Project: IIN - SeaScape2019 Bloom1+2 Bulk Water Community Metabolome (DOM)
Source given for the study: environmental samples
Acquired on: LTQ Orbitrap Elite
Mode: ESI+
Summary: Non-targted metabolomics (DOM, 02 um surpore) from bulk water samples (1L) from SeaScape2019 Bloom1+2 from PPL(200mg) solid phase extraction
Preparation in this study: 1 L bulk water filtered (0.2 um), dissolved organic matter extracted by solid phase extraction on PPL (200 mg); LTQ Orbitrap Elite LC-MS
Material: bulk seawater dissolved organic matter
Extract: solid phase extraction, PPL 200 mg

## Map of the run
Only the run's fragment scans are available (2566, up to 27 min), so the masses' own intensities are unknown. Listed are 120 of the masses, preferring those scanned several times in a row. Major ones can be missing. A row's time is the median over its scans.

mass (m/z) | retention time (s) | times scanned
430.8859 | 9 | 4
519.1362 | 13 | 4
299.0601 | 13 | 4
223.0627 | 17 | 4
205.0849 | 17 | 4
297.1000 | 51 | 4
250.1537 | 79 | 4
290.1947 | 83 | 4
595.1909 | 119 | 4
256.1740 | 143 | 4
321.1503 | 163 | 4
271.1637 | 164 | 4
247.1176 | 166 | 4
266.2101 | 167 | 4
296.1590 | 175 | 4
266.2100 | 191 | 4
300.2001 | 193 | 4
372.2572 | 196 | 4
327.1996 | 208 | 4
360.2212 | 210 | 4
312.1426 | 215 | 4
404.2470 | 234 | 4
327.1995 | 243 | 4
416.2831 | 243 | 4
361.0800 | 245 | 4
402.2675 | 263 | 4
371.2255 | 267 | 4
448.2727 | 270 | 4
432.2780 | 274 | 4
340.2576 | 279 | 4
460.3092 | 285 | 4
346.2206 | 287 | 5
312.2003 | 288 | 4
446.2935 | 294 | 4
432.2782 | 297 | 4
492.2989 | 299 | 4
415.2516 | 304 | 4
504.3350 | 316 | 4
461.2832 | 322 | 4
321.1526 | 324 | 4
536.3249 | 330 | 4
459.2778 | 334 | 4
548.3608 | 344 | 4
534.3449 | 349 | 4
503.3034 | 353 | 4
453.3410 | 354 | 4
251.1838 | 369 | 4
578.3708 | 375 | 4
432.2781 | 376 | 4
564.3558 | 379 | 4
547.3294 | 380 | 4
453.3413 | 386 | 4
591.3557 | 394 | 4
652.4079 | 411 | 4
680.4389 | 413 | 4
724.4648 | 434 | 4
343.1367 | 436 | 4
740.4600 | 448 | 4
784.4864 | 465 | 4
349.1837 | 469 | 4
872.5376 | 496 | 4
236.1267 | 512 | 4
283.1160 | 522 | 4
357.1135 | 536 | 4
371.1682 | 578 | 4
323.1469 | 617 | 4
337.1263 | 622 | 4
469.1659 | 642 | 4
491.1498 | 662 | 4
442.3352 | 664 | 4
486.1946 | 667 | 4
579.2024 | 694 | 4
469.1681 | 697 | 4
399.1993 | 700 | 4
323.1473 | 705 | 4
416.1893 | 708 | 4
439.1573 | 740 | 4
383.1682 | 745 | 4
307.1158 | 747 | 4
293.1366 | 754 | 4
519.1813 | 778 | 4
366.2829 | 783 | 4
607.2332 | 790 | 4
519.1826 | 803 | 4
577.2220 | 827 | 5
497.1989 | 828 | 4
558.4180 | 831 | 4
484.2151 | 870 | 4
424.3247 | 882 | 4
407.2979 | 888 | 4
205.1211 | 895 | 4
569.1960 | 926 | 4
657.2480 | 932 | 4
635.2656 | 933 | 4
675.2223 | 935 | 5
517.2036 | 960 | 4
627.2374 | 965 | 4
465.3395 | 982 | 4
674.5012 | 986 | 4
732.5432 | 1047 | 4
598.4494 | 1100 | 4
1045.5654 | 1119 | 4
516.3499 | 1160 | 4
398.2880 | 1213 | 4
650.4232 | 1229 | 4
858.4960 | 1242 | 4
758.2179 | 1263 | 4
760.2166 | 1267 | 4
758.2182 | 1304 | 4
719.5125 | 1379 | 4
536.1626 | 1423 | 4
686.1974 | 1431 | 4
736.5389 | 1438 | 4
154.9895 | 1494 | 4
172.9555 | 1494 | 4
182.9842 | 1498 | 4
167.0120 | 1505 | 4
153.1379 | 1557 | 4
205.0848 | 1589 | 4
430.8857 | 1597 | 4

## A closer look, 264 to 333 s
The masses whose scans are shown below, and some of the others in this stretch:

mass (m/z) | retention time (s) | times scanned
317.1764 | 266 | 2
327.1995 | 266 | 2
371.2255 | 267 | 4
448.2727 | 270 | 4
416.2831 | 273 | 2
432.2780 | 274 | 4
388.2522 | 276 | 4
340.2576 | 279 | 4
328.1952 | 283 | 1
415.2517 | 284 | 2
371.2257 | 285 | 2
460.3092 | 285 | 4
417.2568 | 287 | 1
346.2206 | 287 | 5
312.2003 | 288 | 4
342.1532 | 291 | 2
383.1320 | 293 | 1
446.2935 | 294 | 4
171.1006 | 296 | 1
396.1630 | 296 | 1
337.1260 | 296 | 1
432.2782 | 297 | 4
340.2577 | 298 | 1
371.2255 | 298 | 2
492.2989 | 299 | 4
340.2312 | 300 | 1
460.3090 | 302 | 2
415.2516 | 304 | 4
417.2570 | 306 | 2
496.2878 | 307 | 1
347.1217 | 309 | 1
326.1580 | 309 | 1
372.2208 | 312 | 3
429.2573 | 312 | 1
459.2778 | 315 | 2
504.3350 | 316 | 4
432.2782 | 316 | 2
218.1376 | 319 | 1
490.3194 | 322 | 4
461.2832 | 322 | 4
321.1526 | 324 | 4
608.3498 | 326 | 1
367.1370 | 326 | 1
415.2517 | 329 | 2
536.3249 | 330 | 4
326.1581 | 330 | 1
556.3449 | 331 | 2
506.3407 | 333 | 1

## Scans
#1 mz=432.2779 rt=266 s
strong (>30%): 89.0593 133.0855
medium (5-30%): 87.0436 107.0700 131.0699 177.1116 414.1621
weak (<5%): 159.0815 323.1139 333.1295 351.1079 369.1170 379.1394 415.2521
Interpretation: [M+NH4]+ of C18H38O10, probably Nonaethylene glycol, OCCOCCOCCOCCOCCOCCOCCOCCOCCO. (p = 0.85). Class: Organooxygen compounds.
Ranked candidates for C18H38O10 [M+NH4]+:
- Nonaethylene glycol, OCCOCCOCCOCCOCCOCCOCCOCCOCCO (85%)
- other (15%)
Peaks:
- 87.0436 = C4H7O2+
- 89.0593 = C4H9O2+ (*CCOCCO)
- 107.0700 = C4H11O3+ (*OCCOCCO)
- 131.0699 = C6H11O3+
- 133.0855 = C6H13O3+ (*CCOCCOCCO)
- 177.1116 = C8H17O4+ (*CCOCCOCCOCCO)
- 415.2521 = C18H39O10+ (NH3 lost)

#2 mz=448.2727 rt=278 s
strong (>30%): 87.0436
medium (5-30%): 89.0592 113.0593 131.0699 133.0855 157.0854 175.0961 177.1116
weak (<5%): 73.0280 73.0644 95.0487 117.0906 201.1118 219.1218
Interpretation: Ion formula probably C18H42NO11+. (p = 0.66).
Peaks:
- 87.0436 = C4H7O2+
- 89.0592 = C4H9O2+
- 113.0593 = C6H9O2+
- 131.0699 = C6H11O3+
- 133.0855 = C6H13O3+
- 157.0854 = C8H13O3+
- 175.0961 = C8H15O4+
- 177.1116 = C8H17O4+

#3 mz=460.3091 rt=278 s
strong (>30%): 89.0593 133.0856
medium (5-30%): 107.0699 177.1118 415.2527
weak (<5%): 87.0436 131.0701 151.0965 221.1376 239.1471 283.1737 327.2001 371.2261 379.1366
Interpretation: [M+NH4]+ of C20H42O10; best candidate, uncertain: PEG-10EO, CCOCCOCCOCCOCCOCCOCCOCCOCCOCCO. (p = 0.54). Class: Organooxygen compounds.
Ranked candidates for C20H42O10 [M+NH4]+:
- PEG-10EO, CCOCCOCCOCCOCCOCCOCCOCCOCCOCCO (54%)
- other (46%)
Peaks:
- 87.0436 = C4H7O2+
- 89.0593 = C4H9O2+
- 107.0699 = C4H11O3+
- 133.0856 = C6H13O3+
- 177.1118 = C8H17O4+
- 415.2527 = C18H39O10+ (C2H7N lost)

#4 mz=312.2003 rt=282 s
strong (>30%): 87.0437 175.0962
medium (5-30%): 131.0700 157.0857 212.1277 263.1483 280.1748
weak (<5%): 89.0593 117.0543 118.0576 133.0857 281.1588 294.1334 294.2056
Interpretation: Ion C13H30NO7+, likely [M+NH4]+ of C13H26O7; structure open. (p = 0.99). Class: Organooxygen compounds.
Ranked candidates for C13H26O7 [M+NH4]+:
- COCCOCCOCCOCCOCCOC(C)=O (18%)
- 2-methoxy-1,4,7,10,13,16-hexaoxacyclooctadecane, COC1COCCOCCOCCOCCOCCO1 (7%)
- COCCOCCOCCOCCOCCOCC=O (3%)
- other (72%)
Peaks:
- 87.0437 = C4H7O2+
- 89.0593 = C4H9O2+
- 131.0700 = C6H11O3+
- 157.0857 = C8H13O3+
- 212.1277 = C11H18NO3+
- 263.1483 = C12H23O6+
- 280.1748 = C12H26NO6+ (CH4O lost)

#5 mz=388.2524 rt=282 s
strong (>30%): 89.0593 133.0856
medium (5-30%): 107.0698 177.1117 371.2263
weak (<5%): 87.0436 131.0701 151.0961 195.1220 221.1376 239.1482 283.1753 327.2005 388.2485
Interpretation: [M+NH4]+ of C16H34O9, probably Octaethylene glycol, OCCOCCOCCOCCOCCOCCOCCOCCO. (p = 0.89). Class: Organooxygen compounds.
Ranked candidates for C16H34O9 [M+NH4]+:
- Octaethylene glycol, OCCOCCOCCOCCOCCOCCOCCOCCO (89%)
- other (11%)
Peaks:
- 89.0593 = C4H9O2+ (*CCOCCO)
- 107.0698 = C4H11O3+ (*OCCOCCO)
- 133.0856 = C6H13O3+ (*CCOCCOCCO)
- 177.1117 = C8H17O4+ (*CCOCCOCCOCCO)
- 327.2005 = C14H31O8+ (*OCCOCCOCCOCCOCCOCCOCCO)
- 371.2263 = C16H35O9+ (NH3 lost)
- 388.2485 = precursor

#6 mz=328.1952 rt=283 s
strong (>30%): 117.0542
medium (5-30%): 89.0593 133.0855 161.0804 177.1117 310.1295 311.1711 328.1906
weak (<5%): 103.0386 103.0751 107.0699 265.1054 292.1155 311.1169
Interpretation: [M+NH4]+ of C13H26O8, probably COC(=O)COCCOCCOCCOCCOCCO. (p = 0.72). Class: Carboxylic acids and derivatives.
Ranked candidates for C13H26O8 [M+NH4]+:
- COC(=O)COCCOCCOCCOCCOCCO (72%)
- other (28%)
Peaks:
- 89.0593 = C4H9O2+ (*CCOCCO)
- 103.0386 = C4H7O3+
- 117.0542 = C5H9O3+
- 133.0855 = C6H13O3+ (*CCOCCOCCO)
- 161.0804 = C7H13O4+
- 177.1117 = C8H17O4+ (*CCOCCOCCOCCO)

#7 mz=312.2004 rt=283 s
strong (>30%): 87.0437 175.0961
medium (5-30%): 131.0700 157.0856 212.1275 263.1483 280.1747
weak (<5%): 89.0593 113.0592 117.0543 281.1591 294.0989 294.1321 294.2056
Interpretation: Ion C13H30NO7+, likely [M+NH4]+ of C13H26O7; structure open. (p = 0.98). Class: Organooxygen compounds.
Ranked candidates for C13H26O7 [M+NH4]+:
- COCCOCCOCCOCCOCCOC(C)=O (18%)
- 2-methoxy-1,4,7,10,13,16-hexaoxacyclooctadecane, COC1COCCOCCOCCOCCOCCO1 (7%)
- COCCOCCOCCOCCOCCOCC=O (3%)
- other (72%)
Peaks:
- 87.0437 = C4H7O2+
- 89.0593 = C4H9O2+
- 131.0700 = C6H11O3+
- 157.0856 = C8H13O3+
- 212.1275 = C11H18NO3+
- 263.1483 = C12H23O6+
- 280.1747 = C12H26NO6+ (CH4O lost)

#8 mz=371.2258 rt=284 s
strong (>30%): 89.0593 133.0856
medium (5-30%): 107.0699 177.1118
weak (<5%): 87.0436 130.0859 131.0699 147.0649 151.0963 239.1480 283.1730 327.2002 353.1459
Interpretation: Best structure, with high confidence: Octaethylene glycol, OCCOCCOCCOCCOCCOCCOCCOCCO (C16H34O9, [M+H]+). (p = 0.92). Class: Organooxygen compounds.
Ranked candidates for C16H34O9 [M+H]+:
- Octaethylene glycol, OCCOCCOCCOCCOCCOCCOCCOCCO (92%)
- other (8%)
Peaks:
- 87.0436 = C4H7O2+
- 89.0593 = C4H9O2+ (*CCOCCO)
- 107.0699 = C4H11O3+ (*OCCOCCO)
- 133.0856 = C6H13O3+ (*CCOCCOCCO)
- 177.1118 = C8H17O4+ (*CCOCCOCCOCCO)

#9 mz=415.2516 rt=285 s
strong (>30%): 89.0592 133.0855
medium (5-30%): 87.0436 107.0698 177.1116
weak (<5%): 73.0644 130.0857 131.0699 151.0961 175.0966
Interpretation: Tentative: Nonaethylene glycol (C18H38O10, [M+H]+), OCCOCCOCCOCCOCCOCCOCCOCCOCCO, or a close isomer. (Organic oxygen compounds / Organooxygen compounds).
Peaks:
- 87.0436 = C4H7O2+
- 89.0592 = C4H9O2+
- 107.0698 = C4H11O3+
- 131.0699 = C6H11O3+
- 133.0855 = C6H13O3+
- 175.0966 = C8H15O4+
- 177.1116 = C8H17O4+

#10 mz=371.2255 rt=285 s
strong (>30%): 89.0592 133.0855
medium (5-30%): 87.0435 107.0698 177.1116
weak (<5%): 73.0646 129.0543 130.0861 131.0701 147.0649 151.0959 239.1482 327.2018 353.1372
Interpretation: Best structure, with high confidence: Octaethylene glycol, OCCOCCOCCOCCOCCOCCOCCOCCO (C16H34O9, [M+H]+). (p = 0.92). Class: Organooxygen compounds.
Ranked candidates for C16H34O9 [M+H]+:
- Octaethylene glycol, OCCOCCOCCOCCOCCOCCOCCOCCO (92%)
- other (8%)
Peaks:
- 87.0435 = C4H7O2+
- 89.0592 = C4H9O2+ (*CCOCCO)
- 107.0698 = C4H11O3+ (*OCCOCCO)
- 133.0855 = C6H13O3+ (*CCOCCOCCO)
- 177.1116 = C8H17O4+ (*CCOCCOCCOCCO)

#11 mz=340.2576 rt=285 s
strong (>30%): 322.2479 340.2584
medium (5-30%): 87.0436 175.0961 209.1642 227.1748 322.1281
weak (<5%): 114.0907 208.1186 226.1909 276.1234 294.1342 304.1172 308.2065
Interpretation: [M+H]+ of C18H33N3O3, probably O=C1CCCCCNC(=O)CCCCCNC(=O)CCCCCN1. (p = 0.73).
Ranked candidates for C18H33N3O3 [M+H]+:
- O=C1CCCCCNC(=O)CCCCCNC(=O)CCCCCN1 (73%)
- other (27%)
Peaks:
- 87.0436 = C4H7O2+
- 209.1642 = C12H21N2O+ (C6H13NO2 lost)
- 227.1748 = C12H23N2O2+ (C6H11NO lost)
- 322.2479 = C18H32N3O2+ (H2O lost)
- 340.2584 = precursor

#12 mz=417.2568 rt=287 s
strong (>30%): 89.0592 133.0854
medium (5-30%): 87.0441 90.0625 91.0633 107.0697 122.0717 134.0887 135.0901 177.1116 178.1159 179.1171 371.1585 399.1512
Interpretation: Formula candidates: C20H37N2O7+ 0.13. Low-mass fragments fit 133.0854 C6H13O3+, 107.0697 C4H11O3+, 89.0592 C4H9O2+, 87.0441 C4H7O2+.

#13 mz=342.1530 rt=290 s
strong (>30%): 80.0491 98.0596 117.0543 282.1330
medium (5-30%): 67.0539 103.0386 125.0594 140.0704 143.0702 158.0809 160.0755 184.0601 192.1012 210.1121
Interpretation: The ion is C16H24NO7+. (p = 0.98).
Peaks:
- 67.0539 = C5H7+
- 80.0491 = C5H6N+
- 98.0596 = C5H8NO+
- 103.0386 = C4H7O3+
- 117.0543 = C5H9O3+
- 125.0594 = C7H9O2+
- 140.0704 = C7H10NO2+
- 143.0702 = C7H11O3+ (C9H13NO4 lost)
- 158.0809 = C7H12NO3+ (C9H12O4 lost)
- 160.0755 = C10H10NO+ (C6H14O6 lost)
- 184.0601 = C8H10NO4+ (C8H14O3 lost)
- 192.1012 = C11H14NO2+ (C5H10O5 lost)
- 210.1121 = C11H16NO3+ (C5H8O4 lost)
- 282.1330 = C14H20NO5+ (C2H4O2 lost)

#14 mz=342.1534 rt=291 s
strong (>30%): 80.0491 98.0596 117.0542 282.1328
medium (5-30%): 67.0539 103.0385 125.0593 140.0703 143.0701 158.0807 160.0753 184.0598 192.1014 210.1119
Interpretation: The ion is C16H24NO7+. (p = 0.99).
Peaks:
- 67.0539 = C5H7+
- 80.0491 = C5H6N+
- 98.0596 = C5H8NO+
- 103.0385 = C4H7O3+
- 117.0542 = C5H9O3+
- 125.0593 = C7H9O2+
- 140.0703 = C7H10NO2+
- 143.0701 = C7H11O3+ (C9H13NO4 lost)
- 158.0807 = C7H12NO3+ (C9H12O4 lost)
- 160.0753 = C10H10NO+ (C6H14O6 lost)
- 184.0598 = C8H10NO4+ (C8H14O3 lost)
- 192.1014 = C11H14NO2+ (C5H10O5 lost)
- 210.1119 = C11H16NO3+ (C5H8O4 lost)
- 282.1328 = C14H20NO5+ (C2H4O2 lost)

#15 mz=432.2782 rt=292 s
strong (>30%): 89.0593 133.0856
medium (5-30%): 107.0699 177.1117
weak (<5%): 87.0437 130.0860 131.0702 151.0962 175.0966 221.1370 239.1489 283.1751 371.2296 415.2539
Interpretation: [M+NH4]+ of C18H38O10, probably Nonaethylene glycol, OCCOCCOCCOCCOCCOCCOCCOCCOCCO. (p = 0.88). Class: Organooxygen compounds.
Ranked candidates for C18H38O10 [M+NH4]+:
- Nonaethylene glycol, OCCOCCOCCOCCOCCOCCOCCOCCOCCO (88%)
- other (12%)
Peaks:
- 87.0437 = C4H7O2+
- 89.0593 = C4H9O2+ (*CCOCCO)
- 107.0699 = C4H11O3+ (*OCCOCCO)
- 133.0856 = C6H13O3+ (*CCOCCOCCO)
- 177.1117 = C8H17O4+ (*CCOCCOCCOCCO)

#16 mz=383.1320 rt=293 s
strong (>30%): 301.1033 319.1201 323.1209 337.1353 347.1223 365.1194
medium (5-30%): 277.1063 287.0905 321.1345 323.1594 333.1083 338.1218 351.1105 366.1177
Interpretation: Ion formula probably C18H23O9+. This ion alone may not settle the call.

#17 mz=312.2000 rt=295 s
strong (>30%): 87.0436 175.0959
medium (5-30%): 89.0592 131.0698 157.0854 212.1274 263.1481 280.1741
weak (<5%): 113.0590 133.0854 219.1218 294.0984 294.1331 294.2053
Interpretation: Ion C13H30NO7+, likely [M+NH4]+ of C13H26O7; structure open. (p = 0.98). Class: Organooxygen compounds.
Ranked candidates for C13H26O7 [M+NH4]+:
- COCCOCCOCCOCCOCCOC(C)=O (18%)
- 2-methoxy-1,4,7,10,13,16-hexaoxacyclooctadecane, COC1COCCOCCOCCOCCOCCO1 (7%)
- COCCOCCOCCOCCOCCOCC=O (3%)
- other (72%)
Peaks:
- 87.0436 = C4H7O2+
- 89.0592 = C4H9O2+
- 131.0698 = C6H11O3+
- 157.0854 = C8H13O3+
- 212.1274 = C11H18NO3+
- 263.1481 = C12H23O6+
- 280.1741 = C12H26NO6+ (CH4O lost)

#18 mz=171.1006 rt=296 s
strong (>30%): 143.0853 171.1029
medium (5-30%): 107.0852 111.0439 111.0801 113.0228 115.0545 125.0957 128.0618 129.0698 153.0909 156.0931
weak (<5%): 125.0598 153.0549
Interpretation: Ion C9H15O3+, likely [M+H]+ of C9H14O3; structure open.

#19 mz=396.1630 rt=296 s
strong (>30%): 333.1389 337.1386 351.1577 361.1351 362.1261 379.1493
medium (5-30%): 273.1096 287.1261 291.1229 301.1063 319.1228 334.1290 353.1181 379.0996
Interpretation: Ion formula probably C19H26NO8+.

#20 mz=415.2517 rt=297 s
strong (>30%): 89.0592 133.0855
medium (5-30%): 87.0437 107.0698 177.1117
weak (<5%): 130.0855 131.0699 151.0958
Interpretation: Best structure, with high confidence: Nonaethylene glycol, OCCOCCOCCOCCOCCOCCOCCOCCOCCO (C18H38O10, [M+H]+). (p = 0.92). Class: Organooxygen compounds.
Ranked candidates for C18H38O10 [M+H]+:
- Nonaethylene glycol, OCCOCCOCCOCCOCCOCCOCCOCCOCCO (92%)
- other (8%)
Peaks:
- 87.0437 = C4H7O2+
- 89.0592 = C4H9O2+ (*CCOCCO)
- 107.0698 = C4H11O3+ (*OCCOCCO)
- 133.0855 = C6H13O3+ (*CCOCCOCCO)
- 177.1117 = C8H17O4+ (*CCOCCOCCOCCO)

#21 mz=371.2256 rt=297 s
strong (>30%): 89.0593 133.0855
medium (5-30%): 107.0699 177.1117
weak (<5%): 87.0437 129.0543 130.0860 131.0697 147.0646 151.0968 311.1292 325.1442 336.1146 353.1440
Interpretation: Best structure, with high confidence: Octaethylene glycol, OCCOCCOCCOCCOCCOCCOCCOCCO (C16H34O9, [M+H]+). (p = 0.90). Class: Organooxygen compounds.
Ranked candidates for C16H34O9 [M+H]+:
- Octaethylene glycol, OCCOCCOCCOCCOCCOCCOCCOCCO (90%)
- other (10%)
Peaks:
- 87.0437 = C4H7O2+
- 89.0593 = C4H9O2+ (*CCOCCO)
- 107.0699 = C4H11O3+ (*OCCOCCO)
- 133.0855 = C6H13O3+ (*CCOCCOCCO)
- 177.1117 = C8H17O4+ (*CCOCCOCCOCCO)

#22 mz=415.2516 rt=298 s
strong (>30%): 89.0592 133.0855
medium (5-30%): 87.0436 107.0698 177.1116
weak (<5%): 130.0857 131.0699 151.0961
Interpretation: Best structure, with high confidence: Nonaethylene glycol, OCCOCCOCCOCCOCCOCCOCCOCCOCCO (C18H38O10, [M+H]+). (p = 0.92). Class: Organooxygen compounds.
Ranked candidates for C18H38O10 [M+H]+:
- Nonaethylene glycol, OCCOCCOCCOCCOCCOCCOCCOCCOCCO (92%)
- other (8%)
Peaks:
- 87.0436 = C4H7O2+
- 89.0592 = C4H9O2+ (*CCOCCO)
- 107.0698 = C4H11O3+ (*OCCOCCO)
- 133.0855 = C6H13O3+ (*CCOCCOCCO)
- 177.1116 = C8H17O4+ (*CCOCCOCCOCCO)

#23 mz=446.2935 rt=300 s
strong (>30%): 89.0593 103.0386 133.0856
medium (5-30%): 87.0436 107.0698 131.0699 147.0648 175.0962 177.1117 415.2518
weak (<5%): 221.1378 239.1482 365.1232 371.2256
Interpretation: Ion C19H44NO10+, likely [M+NH4]+ of C19H40O10; structure open. (p = 0.85). Class: Organooxygen compounds.
Ranked candidates for C19H40O10 [M+NH4]+:
- nonaethylene glycol monomethyl ether, COCCOCCOCCOCCOCCOCCOCCOCCOCCO (46%)
- other (54%)
Peaks:
- 87.0436 = C4H7O2+
- 89.0593 = C4H9O2+
- 103.0386 = C4H7O3+
- 107.0698 = C4H11O3+
- 131.0699 = C6H11O3+
- 133.0856 = C6H13O3+
- 147.0648 = C6H11O4+
- 175.0962 = C8H15O4+
- 177.1117 = C8H17O4+
- 415.2518 = C18H39O10+ (CH5N lost)

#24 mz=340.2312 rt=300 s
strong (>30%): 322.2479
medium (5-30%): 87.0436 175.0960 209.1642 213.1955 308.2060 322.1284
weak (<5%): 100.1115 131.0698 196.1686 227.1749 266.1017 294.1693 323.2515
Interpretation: Ion formula probably C15H34NO7+. This spectrum alone may not be enough to confirm it.

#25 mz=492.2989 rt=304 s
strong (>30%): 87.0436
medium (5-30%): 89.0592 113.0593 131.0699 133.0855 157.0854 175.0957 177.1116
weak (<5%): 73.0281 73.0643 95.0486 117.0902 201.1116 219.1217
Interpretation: [M+NH4]+ of C20H42O12; a weak lead is OCCOCCOCCOCCOCCOOCCOCCOCCOCCOCCO or something close to it. (p = 0.52). Class: Organooxygen compounds.
Ranked candidates for C20H42O12 [M+NH4]+:
- OCCOCCOCCOCCOCCOOCCOCCOCCOCCOCCO (20%)
- other (80%)
Peaks:
- 87.0436 = C4H7O2+
- 89.0592 = C4H9O2+
- 113.0593 = C6H9O2+
- 117.0902 = C6H13O2+
- 131.0699 = C6H11O3+
- 133.0855 = C6H13O3+
- 157.0854 = C8H13O3+
- 175.0957 = C8H15O4+
- 177.1116 = C8H17O4+

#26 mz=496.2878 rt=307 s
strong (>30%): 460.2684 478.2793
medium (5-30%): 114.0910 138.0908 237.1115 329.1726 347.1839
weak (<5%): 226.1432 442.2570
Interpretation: The ion is C26H42NO8+. (p = 0.99).
Peaks:
- 114.0910 = C6H12NO+
- 138.0908 = C8H12NO+
- 237.1115 = C13H17O4+
- 347.1839 = C20H27O5+ (C6H15NO3 lost)
- 442.2570 = C26H36NO5+ (3 H2O lost)
- 460.2684 = C26H38NO6+ (2 H2O lost)
- 478.2793 = C26H40NO7+ (H2O lost)

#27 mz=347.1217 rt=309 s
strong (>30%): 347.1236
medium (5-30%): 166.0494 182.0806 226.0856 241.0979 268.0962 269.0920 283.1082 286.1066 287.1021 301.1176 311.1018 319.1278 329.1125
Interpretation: Ion C17H19N2O6+, likely [M+H]+ of C17H18N2O6; structure open. (p = 0.80).
Peaks:
- 166.0494 = C8H8NO3+ (C9H11NO3 lost)
- 182.0806 = C9H12NO3+ (C8H7NO3 lost)
- 226.0856 = C14H12NO2+ (C3H7NO4 lost)
- 268.0962 = C16H14NO3+ (CH5NO3 lost)
- 269.0920 = C15H13N2O3+ (C2H6O3 lost)
- 286.1066 = C16H16NO4+ (CH3NO2 lost)
- 287.1021 = C15H15N2O4+ (C2H4O2 lost)
- 301.1176 = C16H17N2O4+ (CH2O2 lost)
- 311.1018 = C17H15N2O4+ (2 H2O lost)
- 319.1278 = C16H19N2O5+ (CO lost)
- 329.1125 = C17H17N2O5+ (H2O lost)
- 347.1236 = precursor

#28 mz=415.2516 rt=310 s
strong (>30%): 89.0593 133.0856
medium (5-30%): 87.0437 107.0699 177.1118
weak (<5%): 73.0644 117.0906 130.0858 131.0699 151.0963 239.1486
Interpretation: Formula C18H38O10, ion [M+H]+. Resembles Nonaethylene glycol (OCCOCCOCCOCCOCCOCCOCCOCCOCCO) but not peak for peak; possibly an isomer. Belongs to Organic oxygen compounds / Organooxygen compounds.
Peaks:
- 87.0437 = C4H7O2+
- 89.0593 = C4H9O2+
- 107.0699 = C4H11O3+
- 131.0699 = C6H11O3+
- 133.0856 = C6H13O3+
- 177.1118 = C8H17O4+
- 239.1486 = C10H23O6+ (C8H16O4 lost)

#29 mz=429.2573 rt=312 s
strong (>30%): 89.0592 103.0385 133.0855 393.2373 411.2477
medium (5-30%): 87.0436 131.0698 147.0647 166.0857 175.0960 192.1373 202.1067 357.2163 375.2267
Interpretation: Ion C21H37N2O7+, likely [M+H]+ of C21H36N2O7; structure open. (p = 0.92).
Peaks:
- 87.0436 = C4H7O2+
- 89.0592 = C4H9O2+
- 103.0385 = C4H7O3+
- 131.0698 = C6H11O3+
- 133.0855 = C6H13O3+
- 147.0647 = C6H11O4+
- 166.0857 = C9H12NO2+
- 175.0960 = C8H15O4+
- 192.1373 = C12H18NO+
- 202.1067 = C9H16NO4+
- 357.2163 = C21H29N2O3+
- 375.2267 = C21H31N2O4+ (3 H2O lost)
- 393.2373 = C21H33N2O5+ (2 H2O lost)
- 411.2477 = C21H35N2O6+ (H2O lost)

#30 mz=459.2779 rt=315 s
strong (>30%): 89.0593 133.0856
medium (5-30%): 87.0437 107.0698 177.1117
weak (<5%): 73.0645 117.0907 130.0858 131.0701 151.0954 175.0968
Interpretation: Best structure, with high confidence: decaethylene glycol, OCCOCCOCCOCCOCCOCCOCCOCCOCCOCCO (C20H42O11, [M+H]+). (p = 0.91). Class: Organooxygen compounds.
Ranked candidates for C20H42O11 [M+H]+:
- decaethylene glycol, OCCOCCOCCOCCOCCOCCOCCOCCOCCOCCO (91%)
- other (9%)
Peaks:
- 87.0437 = C4H7O2+
- 89.0593 = C4H9O2+ (*CCOCCO)
- 107.0698 = C4H11O3+ (*OCCOCCO)
- 133.0856 = C6H13O3+ (*CCOCCOCCO)
- 177.1117 = C8H17O4+ (*CCOCCOCCOCCO)

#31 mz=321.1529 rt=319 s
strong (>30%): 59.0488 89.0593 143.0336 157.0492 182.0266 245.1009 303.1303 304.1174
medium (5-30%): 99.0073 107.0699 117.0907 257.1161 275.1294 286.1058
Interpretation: Ion C14H25O8+, likely [M+H]+ of C14H24O8; structure open. (p = 0.90).
Ranked candidates for C14H24O8 [M+H]+:
- bis[2-(2-methoxyethoxy)ethyl] (Z)-but-2-enedioate, COCCOCCOC(=O)C=CC(=O)OCCOCCOC (17%)
- other (83%)
Peaks:
- 59.0488 = C3H7O+
- 89.0593 = C4H9O2+
- 99.0073 = C4H3O3+
- 107.0699 = C4H11O3+
- 117.0907 = C6H13O2+
- 143.0336 = C6H7O4+ (C8H18O4 lost)
- 157.0492 = C7H9O4+ (C7H16O4 lost)
- 245.1009 = C11H17O6+ (C3H8O2 lost)

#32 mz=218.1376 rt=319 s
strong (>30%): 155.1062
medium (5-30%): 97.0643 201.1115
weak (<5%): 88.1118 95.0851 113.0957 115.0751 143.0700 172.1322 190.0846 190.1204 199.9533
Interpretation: The ion is C10H20NO4+. (p = 1.00).
Peaks:
- 97.0643 = C6H9O+ (C4H11NO3 lost)
- 143.0700 = C7H11O3+ (C3H9NO lost)
- 155.1062 = C9H15O2+ (CH5NO2 lost)
- 201.1115 = C10H17O4+ (NH3 lost)

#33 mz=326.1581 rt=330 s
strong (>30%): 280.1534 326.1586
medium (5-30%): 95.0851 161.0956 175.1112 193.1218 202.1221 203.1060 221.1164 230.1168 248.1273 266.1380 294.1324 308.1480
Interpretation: Ion C16H24NO6+, likely [M+H]+ of C16H23NO6; structure open. (p = 0.97). Class: Carboxylic acids and derivatives.
Peaks:
- 95.0851 = C7H11+
- 161.0956 = C11H13O+ (C5H11NO5 lost)
- 175.1112 = C12H15O+ (C4H9NO5 lost)
- 193.1218 = C12H17O2+ (C4H7NO4 lost)
- 202.1221 = C13H16NO+ (C3H8O5 lost)
- 203.1060 = C13H15O2+ (C3H9NO4 lost)
- 221.1164 = C13H17O3+ (C3H7NO3 lost)
- 230.1168 = C14H16NO2+
- 248.1273 = C14H18NO3+ (C2H6O3 lost)
- 266.1380 = C14H20NO4+ (C2H4O2 lost)
- 280.1534 = C15H22NO4+ (CH2O2 lost)
- 294.1324 = C15H20NO5+ (CH4O lost)
- 308.1480 = C16H22NO5+ (H2O lost)
- 326.1586 = precursor

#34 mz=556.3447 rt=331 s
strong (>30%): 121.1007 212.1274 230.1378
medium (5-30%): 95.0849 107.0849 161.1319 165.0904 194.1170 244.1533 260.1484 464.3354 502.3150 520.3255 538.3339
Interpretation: Ion C29H50NO9+, likely [M+H]+ of C29H49NO9; structure open. (p = 0.81).
Peaks:
- 95.0849 = C7H11+
- 107.0849 = C8H11+
- 121.1007 = C9H13+
- 161.1319 = C12H17+
- 165.0904 = C10H13O2+
- 194.1170 = C11H16NO2+
- 212.1274 = C11H18NO3+
- 230.1378 = C11H20NO4+
- 244.1533 = C12H22NO4+
- 260.1484 = C12H22NO5+
- 464.3354 = C27H46NO5+ (C2H4O4 lost)
- 502.3150 = C29H44NO6+ (3 H2O lost)
- 520.3255 = C29H46NO7+ (2 H2O lost)
- 538.3339 = C29H48NO8+ (H2O lost)

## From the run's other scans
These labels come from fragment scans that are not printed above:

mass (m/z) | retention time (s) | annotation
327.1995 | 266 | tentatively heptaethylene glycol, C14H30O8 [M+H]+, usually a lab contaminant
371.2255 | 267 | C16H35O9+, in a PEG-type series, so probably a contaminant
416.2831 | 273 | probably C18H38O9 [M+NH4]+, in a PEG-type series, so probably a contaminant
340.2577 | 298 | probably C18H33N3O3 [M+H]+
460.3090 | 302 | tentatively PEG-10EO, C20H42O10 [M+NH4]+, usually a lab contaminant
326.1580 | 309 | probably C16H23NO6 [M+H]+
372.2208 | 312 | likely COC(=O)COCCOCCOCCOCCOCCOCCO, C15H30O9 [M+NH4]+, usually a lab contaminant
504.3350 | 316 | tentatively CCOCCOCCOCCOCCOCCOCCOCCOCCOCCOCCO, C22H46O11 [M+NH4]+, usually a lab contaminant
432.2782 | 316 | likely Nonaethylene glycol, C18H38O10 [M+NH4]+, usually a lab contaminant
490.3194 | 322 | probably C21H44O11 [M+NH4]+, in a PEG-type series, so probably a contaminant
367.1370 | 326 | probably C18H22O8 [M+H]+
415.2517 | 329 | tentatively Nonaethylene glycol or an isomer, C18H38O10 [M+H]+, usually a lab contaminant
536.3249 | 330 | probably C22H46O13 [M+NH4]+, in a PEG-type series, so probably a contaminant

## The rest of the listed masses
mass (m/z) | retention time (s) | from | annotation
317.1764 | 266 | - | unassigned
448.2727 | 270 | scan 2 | tentatively C18H42NO11+, in a PEG-type series, so probably a contaminant
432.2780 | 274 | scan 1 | likely Nonaethylene glycol, C18H38O10 [M+NH4]+, usually a lab contaminant
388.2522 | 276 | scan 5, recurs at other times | likely Octaethylene glycol, C16H34O9 [M+NH4]+, usually a lab contaminant (perhaps background, or a peak's tail)
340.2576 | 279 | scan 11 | likely O=C1CCCCCNC(=O)CCCCCNC(=O)CCCCCN1, C18H33N3O3 [M+H]+, usually a lab contaminant
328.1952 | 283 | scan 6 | likely COC(=O)COCCOCCOCCOCCOCCO, C13H26O8 [M+NH4]+, usually a lab contaminant
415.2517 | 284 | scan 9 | tentatively Nonaethylene glycol or an isomer, C18H38O10 [M+H]+, usually a lab contaminant
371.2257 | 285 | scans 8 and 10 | Octaethylene glycol, C16H34O9 [M+H]+, usually a lab contaminant
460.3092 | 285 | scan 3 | tentatively PEG-10EO, C20H42O10 [M+NH4]+, usually a lab contaminant
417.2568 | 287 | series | likely a PEG-type polymer or detergent, one of a series 44.026 Da apart in neutral mass
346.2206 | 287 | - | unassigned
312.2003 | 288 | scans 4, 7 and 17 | probably C13H26O7 [M+NH4]+
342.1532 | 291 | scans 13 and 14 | C16H24NO7+
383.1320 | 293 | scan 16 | tentatively C18H23O9+
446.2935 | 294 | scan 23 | probably C19H40O10 [M+NH4]+, in a PEG-type series, so probably a contaminant
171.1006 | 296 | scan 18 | probably C9H14O3 [M+H]+
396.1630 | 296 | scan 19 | tentatively C19H26NO8+
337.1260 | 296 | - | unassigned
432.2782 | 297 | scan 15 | likely Nonaethylene glycol, C18H38O10 [M+NH4]+, usually a lab contaminant
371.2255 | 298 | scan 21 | Octaethylene glycol, C16H34O9 [M+H]+, usually a lab contaminant
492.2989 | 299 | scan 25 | tentatively OCCOCCOCCOCCOCCOOCCOCCOCCOCCOCCO or an isomer, C20H42O12 [M+NH4]+, usually a lab contaminant
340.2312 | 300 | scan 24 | tentatively C15H34NO7+
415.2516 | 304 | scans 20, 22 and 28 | Nonaethylene glycol, C18H38O10 [M+H]+, usually a lab contaminant
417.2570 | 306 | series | likely a PEG-type polymer or detergent, one of a series 44.026 Da apart in neutral mass
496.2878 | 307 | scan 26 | C26H42NO8+
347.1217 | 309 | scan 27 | probably C17H18N2O6 [M+H]+
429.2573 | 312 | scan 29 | probably C21H36N2O7 [M+H]+
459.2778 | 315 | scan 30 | decaethylene glycol, C20H42O11 [M+H]+, usually a lab contaminant
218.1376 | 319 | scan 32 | C10H20NO4+
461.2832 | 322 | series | likely a PEG-type polymer or detergent, one of a series 44.026 Da apart in neutral mass
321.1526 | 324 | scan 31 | probably C14H24O8 [M+H]+
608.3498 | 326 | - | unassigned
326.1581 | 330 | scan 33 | probably C16H23NO6 [M+H]+
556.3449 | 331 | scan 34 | probably C29H49NO9 [M+H]+
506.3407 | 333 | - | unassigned